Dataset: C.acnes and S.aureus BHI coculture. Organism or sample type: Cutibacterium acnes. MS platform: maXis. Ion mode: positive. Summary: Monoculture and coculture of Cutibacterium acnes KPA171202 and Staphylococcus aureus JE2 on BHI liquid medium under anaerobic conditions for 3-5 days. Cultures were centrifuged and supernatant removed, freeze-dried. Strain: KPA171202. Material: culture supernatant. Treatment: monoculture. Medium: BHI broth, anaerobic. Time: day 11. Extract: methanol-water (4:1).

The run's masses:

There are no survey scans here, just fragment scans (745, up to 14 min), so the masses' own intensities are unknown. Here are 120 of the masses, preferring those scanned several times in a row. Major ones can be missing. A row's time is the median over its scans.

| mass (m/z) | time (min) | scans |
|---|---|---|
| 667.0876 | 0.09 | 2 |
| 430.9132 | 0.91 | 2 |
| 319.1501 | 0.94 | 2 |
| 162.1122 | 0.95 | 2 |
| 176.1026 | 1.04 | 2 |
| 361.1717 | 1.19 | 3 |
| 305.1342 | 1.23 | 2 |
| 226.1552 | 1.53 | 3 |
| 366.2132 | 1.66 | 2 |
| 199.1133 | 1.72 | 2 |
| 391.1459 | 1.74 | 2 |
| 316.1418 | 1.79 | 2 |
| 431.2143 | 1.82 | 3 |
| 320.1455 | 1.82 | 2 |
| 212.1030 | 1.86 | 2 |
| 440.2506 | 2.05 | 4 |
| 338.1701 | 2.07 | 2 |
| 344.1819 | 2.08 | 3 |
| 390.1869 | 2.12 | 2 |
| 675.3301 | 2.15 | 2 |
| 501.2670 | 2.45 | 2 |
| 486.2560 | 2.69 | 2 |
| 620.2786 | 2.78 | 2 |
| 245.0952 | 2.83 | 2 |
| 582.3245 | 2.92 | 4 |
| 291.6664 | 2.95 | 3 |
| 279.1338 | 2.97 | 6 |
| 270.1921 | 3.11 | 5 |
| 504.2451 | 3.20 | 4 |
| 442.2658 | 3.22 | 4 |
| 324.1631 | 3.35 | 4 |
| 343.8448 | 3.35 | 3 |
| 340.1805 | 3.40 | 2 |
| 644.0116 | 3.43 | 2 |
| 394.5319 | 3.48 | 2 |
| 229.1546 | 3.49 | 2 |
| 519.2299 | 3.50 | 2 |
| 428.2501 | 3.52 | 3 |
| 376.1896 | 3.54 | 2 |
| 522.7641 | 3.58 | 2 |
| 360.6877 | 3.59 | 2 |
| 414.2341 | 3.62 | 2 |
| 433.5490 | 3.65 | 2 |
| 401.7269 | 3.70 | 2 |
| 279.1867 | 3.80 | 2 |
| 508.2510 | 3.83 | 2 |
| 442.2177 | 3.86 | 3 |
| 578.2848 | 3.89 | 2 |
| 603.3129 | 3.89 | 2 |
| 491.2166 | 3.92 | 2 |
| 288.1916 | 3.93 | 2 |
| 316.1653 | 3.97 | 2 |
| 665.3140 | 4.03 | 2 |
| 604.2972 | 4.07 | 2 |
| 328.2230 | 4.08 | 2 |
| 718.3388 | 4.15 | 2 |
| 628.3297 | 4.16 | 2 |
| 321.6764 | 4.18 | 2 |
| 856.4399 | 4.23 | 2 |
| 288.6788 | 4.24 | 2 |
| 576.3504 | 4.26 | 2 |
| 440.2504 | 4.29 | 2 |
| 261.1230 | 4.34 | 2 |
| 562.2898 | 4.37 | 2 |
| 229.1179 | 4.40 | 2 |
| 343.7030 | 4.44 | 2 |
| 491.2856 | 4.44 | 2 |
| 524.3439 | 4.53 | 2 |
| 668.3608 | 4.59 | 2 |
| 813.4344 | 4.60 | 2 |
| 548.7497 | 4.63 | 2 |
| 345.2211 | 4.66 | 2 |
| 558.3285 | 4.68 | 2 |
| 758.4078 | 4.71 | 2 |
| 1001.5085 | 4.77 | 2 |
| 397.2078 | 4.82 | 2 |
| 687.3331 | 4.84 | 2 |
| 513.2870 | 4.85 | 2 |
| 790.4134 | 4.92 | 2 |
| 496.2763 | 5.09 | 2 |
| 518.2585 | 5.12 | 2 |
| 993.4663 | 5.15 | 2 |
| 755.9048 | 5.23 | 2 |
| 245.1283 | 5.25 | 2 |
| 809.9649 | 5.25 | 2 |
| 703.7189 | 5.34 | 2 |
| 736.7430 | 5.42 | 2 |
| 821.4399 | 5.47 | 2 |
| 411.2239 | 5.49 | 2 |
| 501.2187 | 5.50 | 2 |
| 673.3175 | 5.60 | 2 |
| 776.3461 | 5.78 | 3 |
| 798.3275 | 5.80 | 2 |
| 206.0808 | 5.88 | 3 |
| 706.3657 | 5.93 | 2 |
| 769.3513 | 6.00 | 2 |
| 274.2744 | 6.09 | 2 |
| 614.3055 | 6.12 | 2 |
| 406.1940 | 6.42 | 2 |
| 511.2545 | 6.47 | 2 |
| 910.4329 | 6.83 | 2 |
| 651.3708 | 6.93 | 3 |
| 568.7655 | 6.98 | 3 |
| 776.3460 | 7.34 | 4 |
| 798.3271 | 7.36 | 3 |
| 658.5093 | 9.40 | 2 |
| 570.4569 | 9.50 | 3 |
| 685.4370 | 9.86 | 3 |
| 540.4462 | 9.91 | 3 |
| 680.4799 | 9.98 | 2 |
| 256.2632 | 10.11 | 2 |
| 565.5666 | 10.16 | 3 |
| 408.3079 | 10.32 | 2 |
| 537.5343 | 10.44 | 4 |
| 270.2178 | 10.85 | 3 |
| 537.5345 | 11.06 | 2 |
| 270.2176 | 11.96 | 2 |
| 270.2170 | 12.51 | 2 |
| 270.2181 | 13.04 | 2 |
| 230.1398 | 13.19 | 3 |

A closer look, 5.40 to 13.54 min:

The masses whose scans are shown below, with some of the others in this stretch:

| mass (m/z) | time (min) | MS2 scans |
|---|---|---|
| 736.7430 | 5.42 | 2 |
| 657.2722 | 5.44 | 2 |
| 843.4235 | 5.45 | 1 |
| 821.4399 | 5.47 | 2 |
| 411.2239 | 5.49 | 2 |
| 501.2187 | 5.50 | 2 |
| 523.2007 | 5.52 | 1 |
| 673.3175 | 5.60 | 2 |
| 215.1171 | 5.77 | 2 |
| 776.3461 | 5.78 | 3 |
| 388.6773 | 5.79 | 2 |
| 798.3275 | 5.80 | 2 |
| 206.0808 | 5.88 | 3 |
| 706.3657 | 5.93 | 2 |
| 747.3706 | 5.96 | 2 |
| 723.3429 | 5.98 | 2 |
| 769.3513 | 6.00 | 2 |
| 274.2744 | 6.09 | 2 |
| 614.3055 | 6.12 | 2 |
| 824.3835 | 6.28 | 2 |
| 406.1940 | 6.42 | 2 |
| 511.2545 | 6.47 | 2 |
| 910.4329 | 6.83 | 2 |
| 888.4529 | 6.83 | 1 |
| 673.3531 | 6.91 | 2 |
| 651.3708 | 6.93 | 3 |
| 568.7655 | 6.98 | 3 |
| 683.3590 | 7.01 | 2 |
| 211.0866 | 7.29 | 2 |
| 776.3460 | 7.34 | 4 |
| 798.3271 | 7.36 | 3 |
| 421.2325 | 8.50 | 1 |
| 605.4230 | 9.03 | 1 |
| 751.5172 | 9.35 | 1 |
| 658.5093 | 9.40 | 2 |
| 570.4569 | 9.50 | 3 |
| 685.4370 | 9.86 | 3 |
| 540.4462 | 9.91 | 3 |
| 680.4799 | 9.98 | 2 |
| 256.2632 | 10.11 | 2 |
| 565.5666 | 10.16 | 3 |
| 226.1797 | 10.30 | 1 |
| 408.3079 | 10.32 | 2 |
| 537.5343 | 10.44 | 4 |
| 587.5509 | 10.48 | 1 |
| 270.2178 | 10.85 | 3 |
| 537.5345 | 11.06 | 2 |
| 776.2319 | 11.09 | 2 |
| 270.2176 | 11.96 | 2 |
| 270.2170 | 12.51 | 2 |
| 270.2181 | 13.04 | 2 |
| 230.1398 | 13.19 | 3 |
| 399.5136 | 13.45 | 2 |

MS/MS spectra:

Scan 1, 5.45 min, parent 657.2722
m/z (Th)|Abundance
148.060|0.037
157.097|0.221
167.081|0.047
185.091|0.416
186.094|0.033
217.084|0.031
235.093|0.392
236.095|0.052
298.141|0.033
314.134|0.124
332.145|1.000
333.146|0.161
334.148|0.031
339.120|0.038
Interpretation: Ion formula C27H41N6O13+; adduct and structure open. Confidence 0.96. Class: Peptidomimetics.
Assigned peaks:
- 332.145 = C13H22N3O7+
- 314.134 = C13H20N3O6+
- 185.091 = C8H13N2O3+
- 167.081 = C8H11N2O2+
- 157.097 = C7H13N2O2+

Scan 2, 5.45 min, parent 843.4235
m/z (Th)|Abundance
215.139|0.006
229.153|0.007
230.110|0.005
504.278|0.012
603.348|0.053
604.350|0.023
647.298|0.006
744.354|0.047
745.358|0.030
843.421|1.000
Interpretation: Likely formula C38H60N8O12 ([M+Na]+, ion C38H60N8NaO12+). Another ion of the same compound would help confirm this. Confidence 0.86.
Assigned peaks:
- 843.421 = C38H60N8NaO12+ (precursor)
- 745.358 = C35H54N4NaO12+ (loss of C3H6N4)
- 229.153 = C11H21N2O3+
- 215.139 = C10H19N2O3+

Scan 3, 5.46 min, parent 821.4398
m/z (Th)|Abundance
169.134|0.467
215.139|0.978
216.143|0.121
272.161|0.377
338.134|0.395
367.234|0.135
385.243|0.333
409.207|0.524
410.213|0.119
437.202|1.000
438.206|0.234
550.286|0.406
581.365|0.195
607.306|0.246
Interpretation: Appears at about the same time as scan 2, and together they fit one molecule, C38H60N8O12, as [M+Na]+ there and [M+H]+ here. That would make the ion C38H61N8O12+.
Assigned peaks:
- 607.306 = C28H43N6O9+
- 215.139 = C10H19N2O3+
- 169.134 = C9H17N2O+
Possible structures for C38H60N8O12 [M+H]+ (probability):
- CC(C)CC(NC(=O)C(NC(=O)C1CCCN1C(=O)C(CCC(=O)O)NC(=O)C1CCC(=O)N1)C(C)C)C(=O)NCC(=O)N1CCCC1C(=O)NC(C(=O)O)C(C)C (in silico) 20%
- none of these 80%

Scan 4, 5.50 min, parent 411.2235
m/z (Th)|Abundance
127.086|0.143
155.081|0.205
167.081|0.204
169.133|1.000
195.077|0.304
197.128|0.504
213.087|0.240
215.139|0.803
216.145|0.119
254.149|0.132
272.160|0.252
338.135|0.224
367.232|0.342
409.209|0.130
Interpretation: Small ions: 169.133 C9H17N2O+, 167.081 C8H11N2O2+, 155.081 C7H11N2O2+, 127.086 C6H11N2O+. Ranked ion formulas (unconfirmed): C19H31N4O6+ 0.22.

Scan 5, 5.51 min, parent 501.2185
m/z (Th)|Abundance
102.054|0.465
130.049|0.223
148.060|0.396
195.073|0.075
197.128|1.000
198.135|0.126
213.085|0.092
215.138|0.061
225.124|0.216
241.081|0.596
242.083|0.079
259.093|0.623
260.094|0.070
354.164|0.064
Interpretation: Likely formula C21H32N4O10 ([M+H]+, ion C21H33N4O10+). Confidence 0.89. Class: Polypeptides.
Assigned peaks:
- 354.164 = C16H24N3O6+
- 259.093 = C10H15N2O6+
- 241.081 = C10H13N2O5+
- 215.138 = C10H19N2O3+
- 197.128 = C10H17N2O2+
- 148.060 = C5H10NO4+
- 130.049 = C5H8NO3+
- 102.054 = C4H8NO2+
Possible structures for C21H32N4O10 [M+H]+ (probability):
- CC(C)CC(NC(=O)C1CCC(=O)N1)C(=O)NC(CCC(=O)O)C(=O)NC(CCC(=O)O)C(=O)O (in silico) 8%
- CCC(C)C(NC(=O)C1CCC(=O)N1)C(=O)NC(CCC(=O)O)C(=O)NC(CCC(=O)O)C(=O)O (in silico) 7%
- none of these 85%

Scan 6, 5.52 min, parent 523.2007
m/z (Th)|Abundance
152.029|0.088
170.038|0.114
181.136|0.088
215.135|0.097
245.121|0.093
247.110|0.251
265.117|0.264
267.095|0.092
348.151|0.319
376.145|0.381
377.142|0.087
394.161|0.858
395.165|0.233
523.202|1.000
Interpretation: Comes out with scan 5, and the two masses fit one molecule, C21H32N4O10, as [M+H]+ there and [M+Na]+ here. The ion is then C21H32N4NaO10+.
Assigned peaks:
- 523.202 = C21H32N4NaO10+ (precursor)
- 394.161 = C18H24N3O7+
- 377.142 = C15H22N4NaO6+
- 348.151 = C15H23N3NaO5+
- 267.095 = C10H16N2NaO5+
- 265.117 = C13H17N2O4+
- 247.110 = C18H15O+
- 245.121 = C7H18N4NaO4+

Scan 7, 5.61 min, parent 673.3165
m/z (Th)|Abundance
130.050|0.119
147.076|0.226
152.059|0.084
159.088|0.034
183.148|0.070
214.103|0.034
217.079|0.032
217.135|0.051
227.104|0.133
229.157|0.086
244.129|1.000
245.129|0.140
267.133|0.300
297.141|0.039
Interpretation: Level 4: C34H38F2N10O3 | [M+H]+.
Assigned peaks:
- 267.133 = C9H14FN9+•
- 244.129 = C11H14N7+
- 217.135 = C10H18FN2O2+
- 147.076 = C5H11N2O3+
- 130.050 = C5H8NO3+

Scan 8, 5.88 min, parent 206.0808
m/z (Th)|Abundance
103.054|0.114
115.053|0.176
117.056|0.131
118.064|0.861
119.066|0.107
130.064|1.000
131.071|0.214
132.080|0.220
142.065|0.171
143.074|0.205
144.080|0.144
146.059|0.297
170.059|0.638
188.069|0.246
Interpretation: Ion formula probably C11H12NO3+. The call may need more than this one scan. Confidence 0.65.
Assigned peaks:
- 170.059 = C11H8NO+ (loss of 2 H2O)
- 146.059 = C9H8NO+ (loss of C2H4O2)
- 144.080 = C10H10N+ (loss of CH2O3)
- 142.065 = C10H8N+ (loss of CH2O2 + H2O)
- 132.080 = C9H10N+ (loss of C2H2O3)
- 130.064 = C9H8N+ (loss of C2H4O3)
- 118.064 = C8H8N+ (loss of C3H4O3)
- 115.053 = C9H7+ (loss of C2H5NO3)
- 103.054 = C8H7+
Possible structures for C11H11NO3 [M+H]+ (probability):
- Indolelactic acid, O=C(O)C(O)Cc1c[nH]c2ccccc12 49%
- none of these 51%

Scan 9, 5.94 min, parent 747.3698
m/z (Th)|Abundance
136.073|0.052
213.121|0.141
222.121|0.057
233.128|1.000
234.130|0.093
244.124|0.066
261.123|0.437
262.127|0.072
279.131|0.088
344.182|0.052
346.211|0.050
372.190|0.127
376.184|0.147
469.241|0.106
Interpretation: Ion formula probably C39H51N6O9+. Confidence 0.57.
Assigned peaks:
- 372.190 = C20H26N3O4+
- 346.211 = C19H28N3O3+
- 261.123 = C14H17N2O3+
- 244.124 = C5H18N5O6+
- 233.128 = C13H17N2O2+
- 213.121 = C8H15N5O2+•

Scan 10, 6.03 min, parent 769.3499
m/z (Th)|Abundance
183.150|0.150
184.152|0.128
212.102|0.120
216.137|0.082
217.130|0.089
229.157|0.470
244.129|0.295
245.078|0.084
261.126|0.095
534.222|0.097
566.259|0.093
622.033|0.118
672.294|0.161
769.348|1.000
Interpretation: Likely formula C39H50N6O9 ([M+Na]+, ion C39H50N6NaO9+). Another ion of the same compound would help confirm this. Confidence 0.70.
Assigned peaks:
- 769.348 = C39H50N6NaO9+ (precursor)
- 229.157 = C16H21O+
- 216.137 = C12H16N4+•
- 184.152 = C6H19N5Na+

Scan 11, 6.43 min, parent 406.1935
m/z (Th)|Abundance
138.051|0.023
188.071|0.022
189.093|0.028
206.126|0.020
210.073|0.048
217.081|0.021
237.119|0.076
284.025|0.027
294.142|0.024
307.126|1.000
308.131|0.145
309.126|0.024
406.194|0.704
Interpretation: Likely formula C18H29N3O6 ([M+Na]+, ion C18H29N3NaO6+). Confidence 0.98.
Assigned peaks:
- 406.194 = C18H29N3NaO6+ (precursor)
- 307.126 = C13H20N2NaO5+ (loss of C5H9NO)
- 237.119 = C10H18N2NaO3+
- 210.073 = C8H13NNaO4+

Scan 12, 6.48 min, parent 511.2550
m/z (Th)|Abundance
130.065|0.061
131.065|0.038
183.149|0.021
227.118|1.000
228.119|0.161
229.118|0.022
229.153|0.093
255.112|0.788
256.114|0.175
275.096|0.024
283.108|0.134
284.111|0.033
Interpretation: Likely formula C27H34N4O6 ([M+H]+, ion C27H35N4O6+). Confidence 0.94.
Assigned peaks:
- 283.108 = C16H15N2O3+
- 255.112 = C15H15N2O2+
- 229.153 = C11H21N2O3+
- 227.118 = C14H15N2O+
- 130.065 = C9H8N+

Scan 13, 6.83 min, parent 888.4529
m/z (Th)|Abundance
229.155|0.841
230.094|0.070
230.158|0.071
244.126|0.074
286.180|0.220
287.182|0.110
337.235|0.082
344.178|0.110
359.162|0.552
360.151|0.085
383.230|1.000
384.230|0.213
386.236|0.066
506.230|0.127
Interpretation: No confident match or formula.

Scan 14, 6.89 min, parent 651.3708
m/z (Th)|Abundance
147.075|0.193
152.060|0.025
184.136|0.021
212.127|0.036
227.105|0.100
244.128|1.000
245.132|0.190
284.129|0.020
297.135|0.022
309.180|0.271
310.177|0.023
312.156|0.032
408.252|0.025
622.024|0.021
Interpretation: Ion formula C31H51N6O9+; adduct and structure open. Confidence 0.95.
Assigned peaks:
- 244.128 = C10H18N3O4+
- 227.105 = C13H13N3O+•

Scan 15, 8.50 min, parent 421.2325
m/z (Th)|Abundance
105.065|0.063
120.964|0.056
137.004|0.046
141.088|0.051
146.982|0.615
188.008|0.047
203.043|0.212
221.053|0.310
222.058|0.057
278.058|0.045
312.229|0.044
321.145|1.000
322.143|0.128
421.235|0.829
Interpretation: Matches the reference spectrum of Tri(butoxyethyl)phosphate. Formula C18H39O7P, ion [M+Na]+, structure CCCCOCCOP(=O)(OCCOCCCC)OCCOCCCC. (Organic phosphoric acids and derivatives).
Assigned peaks:
- 421.235 = C18H39NaO7P+ (precursor)
- 146.982 = C2H5NaO4P+
- 141.088 = C6H14NaO2+

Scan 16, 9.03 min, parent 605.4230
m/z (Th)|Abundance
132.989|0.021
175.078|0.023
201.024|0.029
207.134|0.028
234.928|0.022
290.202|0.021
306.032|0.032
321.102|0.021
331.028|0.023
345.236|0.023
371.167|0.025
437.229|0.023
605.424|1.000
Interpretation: Ion formula C30H62NaO10+; adduct and structure open. Another ion of the same compound would help confirm this.

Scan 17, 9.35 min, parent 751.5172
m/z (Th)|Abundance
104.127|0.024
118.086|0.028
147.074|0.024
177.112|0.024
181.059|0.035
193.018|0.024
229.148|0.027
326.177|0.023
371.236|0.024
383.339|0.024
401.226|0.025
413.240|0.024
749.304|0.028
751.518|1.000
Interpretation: Ion formula probably C37H76NaO13+. Another ion of the same compound would help confirm this.

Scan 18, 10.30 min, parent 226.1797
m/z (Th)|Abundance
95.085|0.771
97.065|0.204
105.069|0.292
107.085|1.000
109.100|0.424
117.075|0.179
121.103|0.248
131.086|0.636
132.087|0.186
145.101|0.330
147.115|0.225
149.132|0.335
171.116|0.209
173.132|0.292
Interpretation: Ion formula C13H24NO2+; adduct and structure open. Confidence 0.99.
Assigned peaks:
- 173.132 = C13H17+ (loss of 2 H2O + NH3)
- 149.132 = C11H17+ (loss of C2H7NO2)
- 145.101 = C11H13+
- 131.086 = C10H11+
- 109.100 = C8H13+
- 107.085 = C8H11+
- 105.069 = C8H9+
- 97.065 = C6H9O+
- 95.085 = C7H11+

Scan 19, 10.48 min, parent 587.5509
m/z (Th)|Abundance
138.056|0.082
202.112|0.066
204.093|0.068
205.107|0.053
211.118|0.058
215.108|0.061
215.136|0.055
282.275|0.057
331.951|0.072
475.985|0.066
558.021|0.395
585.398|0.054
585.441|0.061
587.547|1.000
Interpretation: Ion formula probably C36H72N2NaO2+. Another ion of the same compound would help confirm this.

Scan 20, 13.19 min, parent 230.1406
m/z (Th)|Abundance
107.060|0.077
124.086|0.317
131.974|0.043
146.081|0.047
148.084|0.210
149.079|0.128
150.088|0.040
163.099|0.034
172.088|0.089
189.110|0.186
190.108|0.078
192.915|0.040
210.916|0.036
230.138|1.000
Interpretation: Ion formula probably C12H16N5+. This scan alone may not settle the call.

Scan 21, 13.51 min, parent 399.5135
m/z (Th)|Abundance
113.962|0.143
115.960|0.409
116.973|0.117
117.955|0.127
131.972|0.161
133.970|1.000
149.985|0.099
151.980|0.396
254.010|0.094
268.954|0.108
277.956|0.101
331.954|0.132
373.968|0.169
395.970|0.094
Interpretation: Likely inorganic or metal-containing ion. Confidence 0.65.

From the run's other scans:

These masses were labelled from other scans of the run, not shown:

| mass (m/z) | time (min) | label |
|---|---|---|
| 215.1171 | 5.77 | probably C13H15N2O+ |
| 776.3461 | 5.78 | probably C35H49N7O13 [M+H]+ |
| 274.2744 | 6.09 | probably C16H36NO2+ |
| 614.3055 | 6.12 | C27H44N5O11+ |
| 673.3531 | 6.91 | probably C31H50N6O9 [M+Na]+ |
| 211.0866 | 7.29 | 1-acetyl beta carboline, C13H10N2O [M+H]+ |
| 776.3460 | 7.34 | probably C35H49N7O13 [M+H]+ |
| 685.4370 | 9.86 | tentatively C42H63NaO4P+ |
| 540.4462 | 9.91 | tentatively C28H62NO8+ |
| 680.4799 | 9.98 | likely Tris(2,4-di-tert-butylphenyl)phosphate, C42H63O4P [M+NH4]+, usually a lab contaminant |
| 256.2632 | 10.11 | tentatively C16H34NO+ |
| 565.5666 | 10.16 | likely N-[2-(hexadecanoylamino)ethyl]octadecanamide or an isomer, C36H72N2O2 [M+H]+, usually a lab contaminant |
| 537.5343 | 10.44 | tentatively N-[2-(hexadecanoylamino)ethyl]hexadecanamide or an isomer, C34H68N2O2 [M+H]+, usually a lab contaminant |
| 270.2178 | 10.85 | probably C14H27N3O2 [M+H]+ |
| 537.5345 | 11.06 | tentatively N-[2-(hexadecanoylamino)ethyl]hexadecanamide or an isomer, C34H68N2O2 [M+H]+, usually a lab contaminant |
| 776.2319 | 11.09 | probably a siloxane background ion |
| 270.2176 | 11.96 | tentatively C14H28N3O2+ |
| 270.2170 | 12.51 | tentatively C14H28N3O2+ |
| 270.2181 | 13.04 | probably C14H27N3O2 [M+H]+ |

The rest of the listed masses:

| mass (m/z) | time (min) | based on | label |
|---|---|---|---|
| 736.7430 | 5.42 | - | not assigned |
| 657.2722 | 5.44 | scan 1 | C27H41N6O13+ |
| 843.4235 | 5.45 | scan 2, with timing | probably [M+Na]+ of the molecule that gives 821.4399 (C38H60N8O12) |
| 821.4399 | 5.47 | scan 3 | probably C38H60N8O12 [M+H]+ |
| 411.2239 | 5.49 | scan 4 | not assigned |
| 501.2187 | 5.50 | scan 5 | probably C21H32N4O10 [M+H]+ |
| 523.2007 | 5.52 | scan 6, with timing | probably [M+Na]+ of the molecule that gives 501.2187 (C21H32N4O10) |
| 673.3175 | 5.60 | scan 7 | probably C34H38F2N10O3 [M+H]+ |
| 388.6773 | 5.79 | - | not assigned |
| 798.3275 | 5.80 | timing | probably [M+Na]+ of the molecule that gives 776.3461 (C35H49N7O13) |
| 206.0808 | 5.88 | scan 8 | tentatively C11H12NO3+ |
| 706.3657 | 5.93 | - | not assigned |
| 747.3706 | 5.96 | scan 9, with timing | probably [M+H]+ of the molecule that gives 769.3513 (C39H50N6O9) |
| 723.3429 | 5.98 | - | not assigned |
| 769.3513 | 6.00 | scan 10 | probably C39H50N6O9 [M+Na]+ |
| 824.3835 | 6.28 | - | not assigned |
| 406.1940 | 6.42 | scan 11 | probably C18H29N3O6 [M+Na]+ |
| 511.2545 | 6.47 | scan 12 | probably C27H34N4O6 [M+H]+ |
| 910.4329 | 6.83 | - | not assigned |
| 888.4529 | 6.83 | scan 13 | not assigned |
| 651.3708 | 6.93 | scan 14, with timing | probably [M+H]+ of the molecule that gives 673.3531 (C31H50N6O9) |
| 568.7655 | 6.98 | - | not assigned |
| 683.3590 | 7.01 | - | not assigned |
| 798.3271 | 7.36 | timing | probably [M+Na]+ of the molecule that gives 776.3460 (C35H49N7O13) |
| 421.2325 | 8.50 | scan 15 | putatively Tri(butoxyethyl)phosphate, C18H39O7P [M+Na]+, usually a lab contaminant |
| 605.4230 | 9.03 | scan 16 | probably C30H62NaO10+ |
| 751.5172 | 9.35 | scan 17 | tentatively C37H76NaO13+ |
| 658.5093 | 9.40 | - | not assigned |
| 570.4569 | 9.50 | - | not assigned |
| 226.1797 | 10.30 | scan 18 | C13H24NO2+ |
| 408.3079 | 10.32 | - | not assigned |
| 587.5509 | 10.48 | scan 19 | tentatively C36H72N2NaO2+ |
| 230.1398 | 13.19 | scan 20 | tentatively C12H16N5+ |
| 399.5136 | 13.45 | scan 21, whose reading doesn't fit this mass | not assigned |

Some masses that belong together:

- At 5.47 min, 2 masses probably come from one molecule, C38H60N8O12: 821.4399 [M+H]+ and 843.4235 [M+Na]+.
- At 5.50 min, 2 masses probably come from one molecule, C21H32N4O10: 501.2187 [M+H]+ and 523.2007 [M+Na]+.
- At 5.78 min, 2 masses probably come from one molecule, C35H49N7O13: 776.3461 [M+H]+ and 798.3275 [M+Na]+.
- At 6.00 min, 2 masses probably come from one molecule, C39H50N6O9: 769.3513 [M+Na]+ and 747.3706 [M+H]+.
- At 6.91 min, 2 masses probably come from one molecule, C31H50N6O9: 673.3531 [M+Na]+ and 651.3708 [M+H]+.
- At 7.34 min, 2 masses probably come from one molecule, C35H49N7O13: 776.3460 [M+H]+ and 798.3271 [M+Na]+.